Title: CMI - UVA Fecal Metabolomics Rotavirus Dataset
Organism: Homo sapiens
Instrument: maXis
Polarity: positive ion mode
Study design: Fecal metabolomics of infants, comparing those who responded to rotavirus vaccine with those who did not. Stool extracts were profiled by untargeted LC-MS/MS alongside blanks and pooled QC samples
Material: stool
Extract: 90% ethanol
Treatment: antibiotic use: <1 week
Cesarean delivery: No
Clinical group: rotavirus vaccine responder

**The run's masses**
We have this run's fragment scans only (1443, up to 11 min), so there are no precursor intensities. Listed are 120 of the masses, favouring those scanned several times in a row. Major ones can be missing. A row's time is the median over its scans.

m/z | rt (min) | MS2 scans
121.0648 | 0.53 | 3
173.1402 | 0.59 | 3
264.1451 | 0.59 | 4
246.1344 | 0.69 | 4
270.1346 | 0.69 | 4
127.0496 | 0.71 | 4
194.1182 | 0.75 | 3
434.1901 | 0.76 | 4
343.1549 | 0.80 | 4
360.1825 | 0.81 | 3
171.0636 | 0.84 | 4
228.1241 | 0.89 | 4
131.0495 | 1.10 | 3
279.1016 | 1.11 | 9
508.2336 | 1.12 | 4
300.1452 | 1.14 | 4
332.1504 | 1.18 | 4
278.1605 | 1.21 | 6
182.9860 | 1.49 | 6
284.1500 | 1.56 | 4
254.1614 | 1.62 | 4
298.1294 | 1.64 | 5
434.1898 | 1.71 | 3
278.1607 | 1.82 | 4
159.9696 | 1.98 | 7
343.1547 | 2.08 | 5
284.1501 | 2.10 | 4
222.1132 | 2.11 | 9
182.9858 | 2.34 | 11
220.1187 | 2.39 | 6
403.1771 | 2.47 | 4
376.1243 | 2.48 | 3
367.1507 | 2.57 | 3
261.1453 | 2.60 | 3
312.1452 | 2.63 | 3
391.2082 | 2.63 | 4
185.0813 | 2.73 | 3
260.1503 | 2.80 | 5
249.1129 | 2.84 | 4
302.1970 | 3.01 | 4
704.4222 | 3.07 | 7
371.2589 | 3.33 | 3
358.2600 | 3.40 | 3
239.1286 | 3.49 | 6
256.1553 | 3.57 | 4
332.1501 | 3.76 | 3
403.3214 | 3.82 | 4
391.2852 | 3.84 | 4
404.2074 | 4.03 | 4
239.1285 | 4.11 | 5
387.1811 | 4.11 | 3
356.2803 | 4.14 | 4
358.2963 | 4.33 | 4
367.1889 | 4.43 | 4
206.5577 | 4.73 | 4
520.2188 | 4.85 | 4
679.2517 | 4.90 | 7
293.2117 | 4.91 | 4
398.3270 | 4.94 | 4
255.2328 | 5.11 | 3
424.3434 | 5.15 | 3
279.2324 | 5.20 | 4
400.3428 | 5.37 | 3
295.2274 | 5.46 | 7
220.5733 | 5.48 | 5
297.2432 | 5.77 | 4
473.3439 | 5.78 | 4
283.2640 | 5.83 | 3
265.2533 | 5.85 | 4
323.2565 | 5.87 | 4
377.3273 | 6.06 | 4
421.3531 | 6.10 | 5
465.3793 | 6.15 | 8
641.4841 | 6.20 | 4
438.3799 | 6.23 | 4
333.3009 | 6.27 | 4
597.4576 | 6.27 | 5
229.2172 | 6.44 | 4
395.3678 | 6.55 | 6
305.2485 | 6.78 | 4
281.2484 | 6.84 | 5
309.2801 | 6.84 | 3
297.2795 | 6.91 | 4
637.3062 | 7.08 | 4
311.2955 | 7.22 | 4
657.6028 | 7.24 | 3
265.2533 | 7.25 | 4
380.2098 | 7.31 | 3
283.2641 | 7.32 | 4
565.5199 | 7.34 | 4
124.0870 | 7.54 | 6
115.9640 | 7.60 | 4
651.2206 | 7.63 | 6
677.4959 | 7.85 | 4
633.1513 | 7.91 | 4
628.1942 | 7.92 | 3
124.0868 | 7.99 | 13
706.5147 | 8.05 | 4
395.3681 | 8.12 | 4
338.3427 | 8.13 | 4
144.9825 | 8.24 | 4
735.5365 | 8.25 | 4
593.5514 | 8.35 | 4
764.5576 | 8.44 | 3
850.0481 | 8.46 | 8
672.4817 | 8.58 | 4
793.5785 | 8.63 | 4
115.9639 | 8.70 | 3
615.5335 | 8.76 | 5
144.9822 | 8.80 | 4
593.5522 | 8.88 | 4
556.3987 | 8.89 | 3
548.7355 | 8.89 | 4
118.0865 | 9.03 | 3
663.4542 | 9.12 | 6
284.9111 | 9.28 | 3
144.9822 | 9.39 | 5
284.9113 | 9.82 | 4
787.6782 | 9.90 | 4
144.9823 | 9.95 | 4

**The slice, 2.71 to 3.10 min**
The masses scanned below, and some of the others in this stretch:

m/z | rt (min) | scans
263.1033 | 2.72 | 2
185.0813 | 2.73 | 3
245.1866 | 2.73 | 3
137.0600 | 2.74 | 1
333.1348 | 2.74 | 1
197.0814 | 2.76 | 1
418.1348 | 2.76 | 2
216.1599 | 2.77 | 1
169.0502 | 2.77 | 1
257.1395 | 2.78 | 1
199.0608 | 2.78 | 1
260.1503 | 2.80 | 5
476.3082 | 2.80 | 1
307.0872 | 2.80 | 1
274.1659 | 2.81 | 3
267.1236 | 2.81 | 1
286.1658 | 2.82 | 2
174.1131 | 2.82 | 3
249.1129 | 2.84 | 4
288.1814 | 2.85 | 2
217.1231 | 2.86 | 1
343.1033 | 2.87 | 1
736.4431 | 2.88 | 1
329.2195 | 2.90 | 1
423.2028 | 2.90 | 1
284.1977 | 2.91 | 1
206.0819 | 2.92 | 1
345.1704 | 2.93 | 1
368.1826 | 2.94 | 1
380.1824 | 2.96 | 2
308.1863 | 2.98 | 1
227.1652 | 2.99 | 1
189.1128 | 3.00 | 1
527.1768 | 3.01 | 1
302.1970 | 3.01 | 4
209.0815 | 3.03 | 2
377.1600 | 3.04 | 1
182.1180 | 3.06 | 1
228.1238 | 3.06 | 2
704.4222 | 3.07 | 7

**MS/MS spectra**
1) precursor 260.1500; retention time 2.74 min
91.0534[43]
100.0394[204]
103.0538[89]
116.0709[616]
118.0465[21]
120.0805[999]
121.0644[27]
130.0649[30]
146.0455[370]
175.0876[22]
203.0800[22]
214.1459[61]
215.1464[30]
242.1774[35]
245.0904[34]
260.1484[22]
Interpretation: C12H22NO5+; most likely C12H21NO5 as [M+H]+. No structure assigned. Likely class: Carboxylic acids and derivatives.
Fragment ions:
- 91.0534 C7H7+
- 100.0394 C4H6NO2+
- 103.0538 C8H7+
- 116.0709 C5H10NO2+
- 120.0805 C8H10N+
- 146.0455 C5H8NO4+
- 260.1484 precursor

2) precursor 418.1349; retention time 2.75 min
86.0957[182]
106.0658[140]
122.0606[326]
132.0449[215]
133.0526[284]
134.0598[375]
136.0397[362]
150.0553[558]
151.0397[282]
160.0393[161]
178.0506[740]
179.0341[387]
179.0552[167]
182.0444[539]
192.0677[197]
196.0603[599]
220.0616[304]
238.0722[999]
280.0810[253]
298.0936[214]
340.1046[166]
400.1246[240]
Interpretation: C17H24NO11+; most likely C17H23NO11 as [M+H]+. No structure assigned.
Ranked candidates for C17H23NO11 [M+H]+:
- CC(=O)NC1C(O)C=C(C(=O)O)OC1C(OC(C)=O)C(COC(C)=O)OC(C)=O (11%)
- none of these (89%)
Fragment ions:
- 86.0957 C5H12N+
- 106.0658 C7H8N+
- 122.0606 C7H8NO+
- 132.0449 C8H6NO+
- 133.0526 C8H7NO+•
- 134.0598 C8H8NO+
- 136.0397 C7H6NO2+
- 150.0553 C8H8NO2+
- 151.0397 C8H7O3+
- 160.0393 C9H6NO2+
- 178.0506 C9H8NO3+
- 179.0341 C9H7O4+
- 182.0444 C8H8NO4+
- 196.0603 C9H10NO4+
- 220.0616 C11H10NO4+
- 238.0722 C11H12NO5+
- 280.0810 C13H14NO6+
- 400.1246 C17H22NO10+

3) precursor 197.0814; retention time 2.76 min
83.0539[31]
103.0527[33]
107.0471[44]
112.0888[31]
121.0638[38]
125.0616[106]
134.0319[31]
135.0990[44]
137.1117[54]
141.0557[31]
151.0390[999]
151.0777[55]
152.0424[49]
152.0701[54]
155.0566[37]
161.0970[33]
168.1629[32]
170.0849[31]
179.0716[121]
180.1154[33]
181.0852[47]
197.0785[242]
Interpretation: [M+H]+ of C10H12O4; best candidate, uncertain: beta-Hydroxypropiovanillone, COc1cc(C(=O)CCO)ccc1O. Likely class: Organooxygen compounds. This scan alone may not settle the call.
Ranked candidates for C10H12O4 [M+H]+:
- beta-Hydroxypropiovanillone, COc1cc(C(=O)CCO)ccc1O (54%)
- 3-hydroxy-1-(3-hydroxy-4-methoxyphenyl)propan-1-one, COc1ccc(C(=O)CCO)cc1O (3%)
- none of these (43%)
Fragment ions:
- 151.0390 C8H7O3+

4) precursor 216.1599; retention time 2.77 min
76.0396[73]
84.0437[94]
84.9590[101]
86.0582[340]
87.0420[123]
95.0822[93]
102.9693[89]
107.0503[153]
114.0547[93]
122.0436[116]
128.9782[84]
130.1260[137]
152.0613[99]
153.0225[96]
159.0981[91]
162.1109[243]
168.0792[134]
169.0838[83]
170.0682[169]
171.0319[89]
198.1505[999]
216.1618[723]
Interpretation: Fragments with one fitting formula: 114.0547 C5H8NO2+, 76.0396 C2H6NO2+.

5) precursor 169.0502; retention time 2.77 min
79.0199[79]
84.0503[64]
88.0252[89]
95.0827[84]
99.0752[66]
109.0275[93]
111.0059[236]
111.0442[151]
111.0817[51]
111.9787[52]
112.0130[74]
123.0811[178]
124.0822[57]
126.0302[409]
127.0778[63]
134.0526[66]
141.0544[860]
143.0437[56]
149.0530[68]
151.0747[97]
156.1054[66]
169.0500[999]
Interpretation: C8H9O4+; most likely C8H8O4 as [M+H]+. No structure assigned.

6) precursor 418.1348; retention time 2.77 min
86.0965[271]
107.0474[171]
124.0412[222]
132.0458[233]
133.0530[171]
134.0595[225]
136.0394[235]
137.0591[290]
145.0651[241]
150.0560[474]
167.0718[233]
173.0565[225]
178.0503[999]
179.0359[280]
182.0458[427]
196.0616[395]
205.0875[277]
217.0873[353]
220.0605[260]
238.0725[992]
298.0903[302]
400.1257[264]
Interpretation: Tentative composition C17H24NO11+.
Fragment ions:
- 86.0965 C5H12N+
- 133.0530 C8H7NO+•
- 134.0595 C8H8NO+
- 136.0394 C7H6NO2+
- 137.0591 C8H9O2+
- 145.0651 C10H9O+
- 150.0560 C8H8NO2+
- 178.0503 C9H8NO3+
- 182.0458 C8H8NO4+
- 220.0605 C11H10NO4+
- 400.1257 C17H22NO10+

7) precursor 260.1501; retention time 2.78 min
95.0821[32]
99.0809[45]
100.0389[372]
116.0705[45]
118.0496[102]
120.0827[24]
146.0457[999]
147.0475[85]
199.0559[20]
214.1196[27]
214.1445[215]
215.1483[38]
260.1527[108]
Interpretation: C12H22NO5+; most likely C12H21NO5 as [M+H]+. No structure assigned. Likely class: Carboxylic acids and derivatives.
Ranked candidates for C12H21NO5 [M+H]+:
- CCCCCC(=O)CC(NC(C)C(=O)O)C(=O)O (in silico) (20%)
- none of these (80%)
Fragment ions:
- 99.0809 C6H11O+
- 100.0389 C4H6NO2+
- 116.0705 C5H10NO2+
- 118.0496 C4H8NO3+
- 146.0457 C5H8NO4+
- 214.1445 C11H20NO3+

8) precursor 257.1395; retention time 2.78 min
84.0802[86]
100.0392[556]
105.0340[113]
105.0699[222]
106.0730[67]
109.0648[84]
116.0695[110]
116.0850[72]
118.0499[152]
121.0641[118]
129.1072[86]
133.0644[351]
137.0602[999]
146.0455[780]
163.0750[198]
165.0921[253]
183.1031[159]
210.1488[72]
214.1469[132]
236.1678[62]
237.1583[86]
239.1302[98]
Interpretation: Tentative composition C13H21O5+. This scan alone may not settle the call.
Fragment ions:
- 105.0340 C7H5O+
- 105.0699 C8H9+
- 109.0648 C7H9O+
- 121.0641 C8H9O+
- 133.0644 C9H9O+
- 137.0602 C8H9O2+
- 163.0750 C10H11O2+
- 165.0921 C10H13O2+

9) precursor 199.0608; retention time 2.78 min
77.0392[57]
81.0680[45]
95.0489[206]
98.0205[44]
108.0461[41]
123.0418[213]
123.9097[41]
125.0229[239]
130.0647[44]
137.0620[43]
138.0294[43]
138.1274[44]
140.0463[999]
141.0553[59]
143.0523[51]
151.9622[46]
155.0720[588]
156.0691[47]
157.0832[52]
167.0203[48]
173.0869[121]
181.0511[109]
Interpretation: Tentative composition C9H11O5+. Another ion of the same compound would help confirm this.
Fragment ions:
- 77.0392 C6H5+
- 95.0489 C6H7O+
- 125.0229 C6H5O3+
- 140.0463 C7H8O3+•
- 141.0553 C7H9O3+

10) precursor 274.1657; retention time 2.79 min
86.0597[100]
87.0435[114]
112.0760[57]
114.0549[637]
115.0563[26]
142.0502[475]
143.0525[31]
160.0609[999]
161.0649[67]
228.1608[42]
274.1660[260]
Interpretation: C13H24NO5+; most likely C13H23NO5 as [M+H]+. No structure assigned. Likely class: Carboxylic acids and derivatives.
Ranked candidates for C13H23NO5 [M+H]+:
- CCCCCC(=O)CC(NCCCC(=O)O)C(=O)O (in silico) (21%)
- none of these (79%)
Fragment ions:
- 86.0597 C4H8NO+
- 87.0435 C4H7O2+
- 112.0760 C6H10NO+
- 114.0549 C5H8NO2+
- 142.0502 C6H8NO3+
- 160.0609 C6H10NO4+
- 274.1660 precursor

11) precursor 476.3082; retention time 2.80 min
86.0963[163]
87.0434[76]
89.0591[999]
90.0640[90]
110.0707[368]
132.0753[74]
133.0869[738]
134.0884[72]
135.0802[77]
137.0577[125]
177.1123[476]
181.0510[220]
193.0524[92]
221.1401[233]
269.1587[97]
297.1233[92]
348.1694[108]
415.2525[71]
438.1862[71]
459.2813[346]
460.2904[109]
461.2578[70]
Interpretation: [M+NH4]+ of C20H42O11, probably decaethylene glycol, OCCOCCOCCOCCOCCOCCOCCOCCOCCOCCO. Likely class: Organooxygen compounds.
Ranked candidates for C20H42O11 [M+NH4]+:
- decaethylene glycol, OCCOCCOCCOCCOCCOCCOCCOCCOCCOCCO (83%)
- COC(COCCOCCOCCOCCOCCOCCOCCOCCO)OC (4%)
- none of these (13%)
Fragment ions:
- 87.0434 C4H7O2+
- 89.0591 C4H9O2+ from *CCOCCO
- 133.0869 C6H13O3+ from *CCOCCOCCO
- 135.0802 C9H11O+
- 177.1123 C8H17O4+ from *CCOCCOCCOCCO
- 269.1587 C11H25O7+
- 415.2525 C18H39O10+ from *OCCOCCOCCOCCOCCOCCOCCOCCOCCO
- 459.2813 C20H43O11+

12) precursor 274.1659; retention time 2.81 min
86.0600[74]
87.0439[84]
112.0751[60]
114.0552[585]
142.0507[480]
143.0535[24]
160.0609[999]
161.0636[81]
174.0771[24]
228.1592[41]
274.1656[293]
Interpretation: C13H24NO5+; most likely C13H23NO5 as [M+H]+. No structure assigned. Likely class: Carboxylic acids and derivatives.
Ranked candidates for C13H23NO5 [M+H]+:
- CCCCCC(=O)CC(NCCCC(=O)O)C(=O)O (in silico) (21%)
- none of these (79%)
Fragment ions:
- 86.0600 C4H8NO+
- 87.0439 C4H7O2+
- 112.0751 C6H10NO+
- 114.0552 C5H8NO2+
- 142.0507 C6H8NO3+
- 160.0609 C6H10NO4+
- 228.1592 C12H22NO3+
- 274.1656 precursor

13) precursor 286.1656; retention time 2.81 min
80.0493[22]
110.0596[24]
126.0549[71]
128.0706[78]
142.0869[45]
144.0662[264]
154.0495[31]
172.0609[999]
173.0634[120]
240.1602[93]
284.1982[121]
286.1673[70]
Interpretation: C14H24NO5+; most likely C14H23NO5 as [M+H]+. No structure assigned. Likely class: Carboxylic acids and derivatives.
Fragment ions:
- 126.0549 C6H8NO2+
- 128.0706 C6H10NO2+
- 142.0869 C7H12NO2+
- 144.0662 C6H10NO3+
- 172.0609 C7H10NO4+
- 240.1602 C13H22NO3+
- 286.1673 precursor

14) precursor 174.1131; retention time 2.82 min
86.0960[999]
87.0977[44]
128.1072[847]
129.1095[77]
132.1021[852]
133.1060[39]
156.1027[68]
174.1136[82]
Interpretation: C8H15NO3, seen as [M+H]+. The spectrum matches N-acetyl-l-leucine, CC(C)CC(NC(C)=O)C(=O)O (MSI level 2). A positional isomer or stereoisomer could give the same spectrum. (Organic acids and derivatives > Carboxylic acids and derivatives).
Fragment ions:
- 86.0960 C5H12N+
- 128.1072 C7H14NO+
- 132.1021 C6H14NO2+
- 156.1027 C8H14NO2+
- 174.1136 precursor

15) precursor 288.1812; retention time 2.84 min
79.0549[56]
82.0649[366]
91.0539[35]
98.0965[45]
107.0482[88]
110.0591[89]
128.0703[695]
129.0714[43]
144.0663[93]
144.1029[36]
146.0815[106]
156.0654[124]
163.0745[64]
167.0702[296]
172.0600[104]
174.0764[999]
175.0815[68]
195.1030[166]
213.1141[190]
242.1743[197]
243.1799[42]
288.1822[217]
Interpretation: C14H26NO5+; most likely C14H25NO5 as [M+H]+. No structure assigned. Likely class: Carboxylic acids and derivatives.
Fragment ions:
- 79.0549 C6H7+
- 82.0649 C5H8N+
- 98.0965 C6H12N+
- 110.0591 C6H8NO+
- 128.0703 C6H10NO2+
- 144.0663 C6H10NO3+
- 146.0815 C6H12NO3+
- 156.0654 C7H10NO3+
- 172.0600 C7H10NO4+
- 174.0764 C7H12NO4+
- 242.1743 C13H24NO3+
- 288.1822 precursor

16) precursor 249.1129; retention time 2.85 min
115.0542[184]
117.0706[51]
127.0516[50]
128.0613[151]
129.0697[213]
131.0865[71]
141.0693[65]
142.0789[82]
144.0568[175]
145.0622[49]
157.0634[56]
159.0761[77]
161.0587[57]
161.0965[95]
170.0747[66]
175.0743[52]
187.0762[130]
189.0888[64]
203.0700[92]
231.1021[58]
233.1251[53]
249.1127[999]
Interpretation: Ion formula C14H17O4+; adduct and structure open.
Fragment ions:
- 115.0542 C9H7+
- 117.0706 C9H9+
- 128.0613 C10H8+•
- 129.0697 C10H9+
- 131.0865 C10H11+
- 141.0693 C11H9+
- 144.0568 C10H8O+•
- 161.0965 C11H13O+
- 187.0762 C12H11O2+
- 203.0700 C12H11O3+
- 231.1021 C14H15O3+
- 249.1127 precursor

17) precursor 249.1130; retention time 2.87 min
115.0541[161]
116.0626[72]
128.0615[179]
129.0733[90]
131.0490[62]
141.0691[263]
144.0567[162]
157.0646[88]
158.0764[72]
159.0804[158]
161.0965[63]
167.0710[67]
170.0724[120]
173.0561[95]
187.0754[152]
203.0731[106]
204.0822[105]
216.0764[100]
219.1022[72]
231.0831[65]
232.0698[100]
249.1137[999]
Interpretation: Ion formula C14H17O4+; adduct and structure open.
Fragment ions:
- 115.0541 C9H7+
- 116.0626 C9H8+•
- 128.0615 C10H8+•
- 131.0490 C9H7O+
- 141.0691 C11H9+
- 144.0567 C10H8O+•
- 157.0646 C11H9O+
- 159.0804 C11H11O+
- 161.0965 C11H13O+
- 167.0710 C9H11O3+
- 170.0724 C12H10O+•
- 187.0754 C12H11O2+
- 219.1022 C13H15O3+
- 249.1137 precursor

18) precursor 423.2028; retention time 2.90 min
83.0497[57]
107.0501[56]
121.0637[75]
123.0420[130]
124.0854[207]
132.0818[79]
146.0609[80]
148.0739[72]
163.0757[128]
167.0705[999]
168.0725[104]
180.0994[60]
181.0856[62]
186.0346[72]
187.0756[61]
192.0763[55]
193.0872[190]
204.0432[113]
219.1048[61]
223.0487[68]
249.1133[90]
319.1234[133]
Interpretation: C22H31O8+; most likely C22H30O8 as [M+H]+. No structure assigned.
Ranked candidates for C22H30O8 [M+H]+:
- 5,5'-Dimethoxysecoisolariciresinol, COc1cc(CC(CO)C(CO)Cc2cc(OC)c(O)c(OC)c2)cc(OC)c1O (44%)
- COc1cc(CC(O)C(O)CC(O)CCc2cc(OC)c(O)c(OC)c2)ccc1O (7%)
- none of these (49%)
Fragment ions:
- 83.0497 C5H7O+
- 107.0501 C7H7O+
- 163.0757 C10H11O2+
- 167.0705 C9H11O3+
- 181.0856 C10H13O3+
- 187.0756 C12H11O2+
- 249.1133 C14H17O4+

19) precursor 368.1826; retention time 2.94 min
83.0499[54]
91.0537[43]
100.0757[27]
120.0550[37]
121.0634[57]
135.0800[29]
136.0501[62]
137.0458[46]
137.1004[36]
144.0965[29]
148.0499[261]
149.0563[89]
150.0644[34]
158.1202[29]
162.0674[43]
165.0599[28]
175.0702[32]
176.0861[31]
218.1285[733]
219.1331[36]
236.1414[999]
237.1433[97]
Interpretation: C17H26N3O6+; most likely C17H25N3O6 as [M+H]+. No structure assigned. Likely class: Pyrimidine nucleosides.
Ranked candidates for C17H25N3O6 [M+H]+:
- CCCCCC(O)c1cnc2ccn(C3OC(CO)C(O)C3O)c(=O)n12 (in silico) (15%)
- none of these (85%)
Fragment ions:
- 83.0499 C5H7O+
- 91.0537 C7H7+
- 136.0501 C6H6N3O+
- 148.0499 C7H6N3O+
- 149.0563 C4H9N2O4+
- 218.1285 C12H16N3O+
- 236.1414 C14H20O3+•

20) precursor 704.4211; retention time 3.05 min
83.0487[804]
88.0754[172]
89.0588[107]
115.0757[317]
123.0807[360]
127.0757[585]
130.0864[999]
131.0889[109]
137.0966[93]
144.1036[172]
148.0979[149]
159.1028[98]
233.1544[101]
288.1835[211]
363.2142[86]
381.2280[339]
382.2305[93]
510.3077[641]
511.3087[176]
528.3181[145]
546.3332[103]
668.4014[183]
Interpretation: C35H62NO13+; most likely C35H61NO13 as [M+H]+. No structure assigned.
Fragment ions:
- 83.0487 C5H7O+
- 88.0754 C4H10NO+
- 89.0588 C4H9O2+
- 115.0757 C6H11O2+
- 123.0807 C8H11O+
- 127.0757 C7H11O2+
- 130.0864 C6H12NO2+
- 137.0966 C9H13O+
- 148.0979 C6H14NO3+
- 233.1544 C15H21O2+
- 381.2280 C21H33O6+
- 510.3077 C27H44NO8+
- 528.3181 C27H46NO9+
- 668.4014 C35H58NO11+

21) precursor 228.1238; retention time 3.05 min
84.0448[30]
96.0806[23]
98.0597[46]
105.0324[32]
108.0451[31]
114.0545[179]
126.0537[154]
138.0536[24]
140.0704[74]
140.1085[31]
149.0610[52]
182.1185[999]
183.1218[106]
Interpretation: C11H18NO4+; most likely C11H17NO4 as [M+H]+. No structure assigned.
Ranked candidates for C11H17NO4 [M+H]+:
- 2-(2,6-dioxopiperidin-1-yl)-4-methylpentanoic acid, CC(C)CC(C(=O)O)N1C(=O)CCCC1=O (14%)
- 2-(2,6-dioxopiperidin-1-yl)-3-methylpentanoic acid, CCC(C)C(C(=O)O)N1C(=O)CCCC1=O (14%)
- 2-(2,6-dioxopiperidin-1-yl)hexanoic acid, CCCCC(C(=O)O)N1C(=O)CCCC1=O (8%)
- none of these (64%)
Fragment ions:
- 98.0597 C5H8NO+
- 114.0545 C5H8NO2+
- 140.0704 C7H10NO2+
- 182.1185 C10H16NO2+

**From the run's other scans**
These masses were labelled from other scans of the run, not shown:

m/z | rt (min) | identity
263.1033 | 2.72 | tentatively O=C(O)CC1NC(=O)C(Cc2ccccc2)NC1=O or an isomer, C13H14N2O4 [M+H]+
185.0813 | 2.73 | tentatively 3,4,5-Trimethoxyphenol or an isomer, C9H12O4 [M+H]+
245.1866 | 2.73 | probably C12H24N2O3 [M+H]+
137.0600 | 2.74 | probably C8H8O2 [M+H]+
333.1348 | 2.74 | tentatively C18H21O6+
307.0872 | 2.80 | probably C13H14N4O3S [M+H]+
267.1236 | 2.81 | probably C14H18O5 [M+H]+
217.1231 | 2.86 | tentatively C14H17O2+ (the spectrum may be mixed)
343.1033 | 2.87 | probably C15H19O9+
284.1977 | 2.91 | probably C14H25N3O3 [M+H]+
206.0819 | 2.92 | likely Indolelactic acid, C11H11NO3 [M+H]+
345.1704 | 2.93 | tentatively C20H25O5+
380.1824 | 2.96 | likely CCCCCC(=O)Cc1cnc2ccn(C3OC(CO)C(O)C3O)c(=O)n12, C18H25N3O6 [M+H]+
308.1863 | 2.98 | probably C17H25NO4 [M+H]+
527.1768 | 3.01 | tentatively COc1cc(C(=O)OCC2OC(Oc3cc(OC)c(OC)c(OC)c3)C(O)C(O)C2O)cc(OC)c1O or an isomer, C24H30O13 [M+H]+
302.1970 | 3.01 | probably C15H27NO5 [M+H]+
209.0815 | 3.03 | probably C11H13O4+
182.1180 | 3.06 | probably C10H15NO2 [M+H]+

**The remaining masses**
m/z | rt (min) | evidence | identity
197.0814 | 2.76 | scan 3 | tentatively beta-Hydroxypropiovanillone, C10H12O4 [M+H]+
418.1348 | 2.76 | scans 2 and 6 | probably C17H23NO11 [M+H]+
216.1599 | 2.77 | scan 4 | not assigned
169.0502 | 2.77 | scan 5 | probably C8H8O4 [M+H]+
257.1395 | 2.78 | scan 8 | tentatively C13H21O5+
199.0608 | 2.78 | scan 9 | tentatively C9H11O5+
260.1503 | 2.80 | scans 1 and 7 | probably C12H21NO5 [M+H]+
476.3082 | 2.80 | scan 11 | likely decaethylene glycol, C20H42O11 [M+NH4]+, usually a lab contaminant
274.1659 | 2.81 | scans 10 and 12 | probably C13H23NO5 [M+H]+
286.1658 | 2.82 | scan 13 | probably C14H23NO5 [M+H]+
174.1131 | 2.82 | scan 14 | putatively N-acetyl-l-leucine or an isomer, C8H15NO3 [M+H]+
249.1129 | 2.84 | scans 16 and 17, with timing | probably [M+H-H2O]+ of the molecule that gives 267.1236 (C14H18O5)
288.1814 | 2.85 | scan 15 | probably C14H25NO5 [M+H]+
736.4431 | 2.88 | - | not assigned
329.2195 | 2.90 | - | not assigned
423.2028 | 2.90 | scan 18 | probably C22H30O8 [M+H]+
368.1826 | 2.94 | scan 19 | probably C17H25N3O6 [M+H]+
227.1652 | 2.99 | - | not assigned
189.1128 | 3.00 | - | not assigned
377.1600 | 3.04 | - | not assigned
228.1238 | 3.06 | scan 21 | probably C11H17NO4 [M+H]+
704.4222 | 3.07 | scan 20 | probably C35H61NO13 [M+H]+

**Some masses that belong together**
- At 2.81 min, 2 masses probably come from one molecule, C14H18O5: 267.1236 [M+H]+ and 249.1129 [M+H-H2O]+.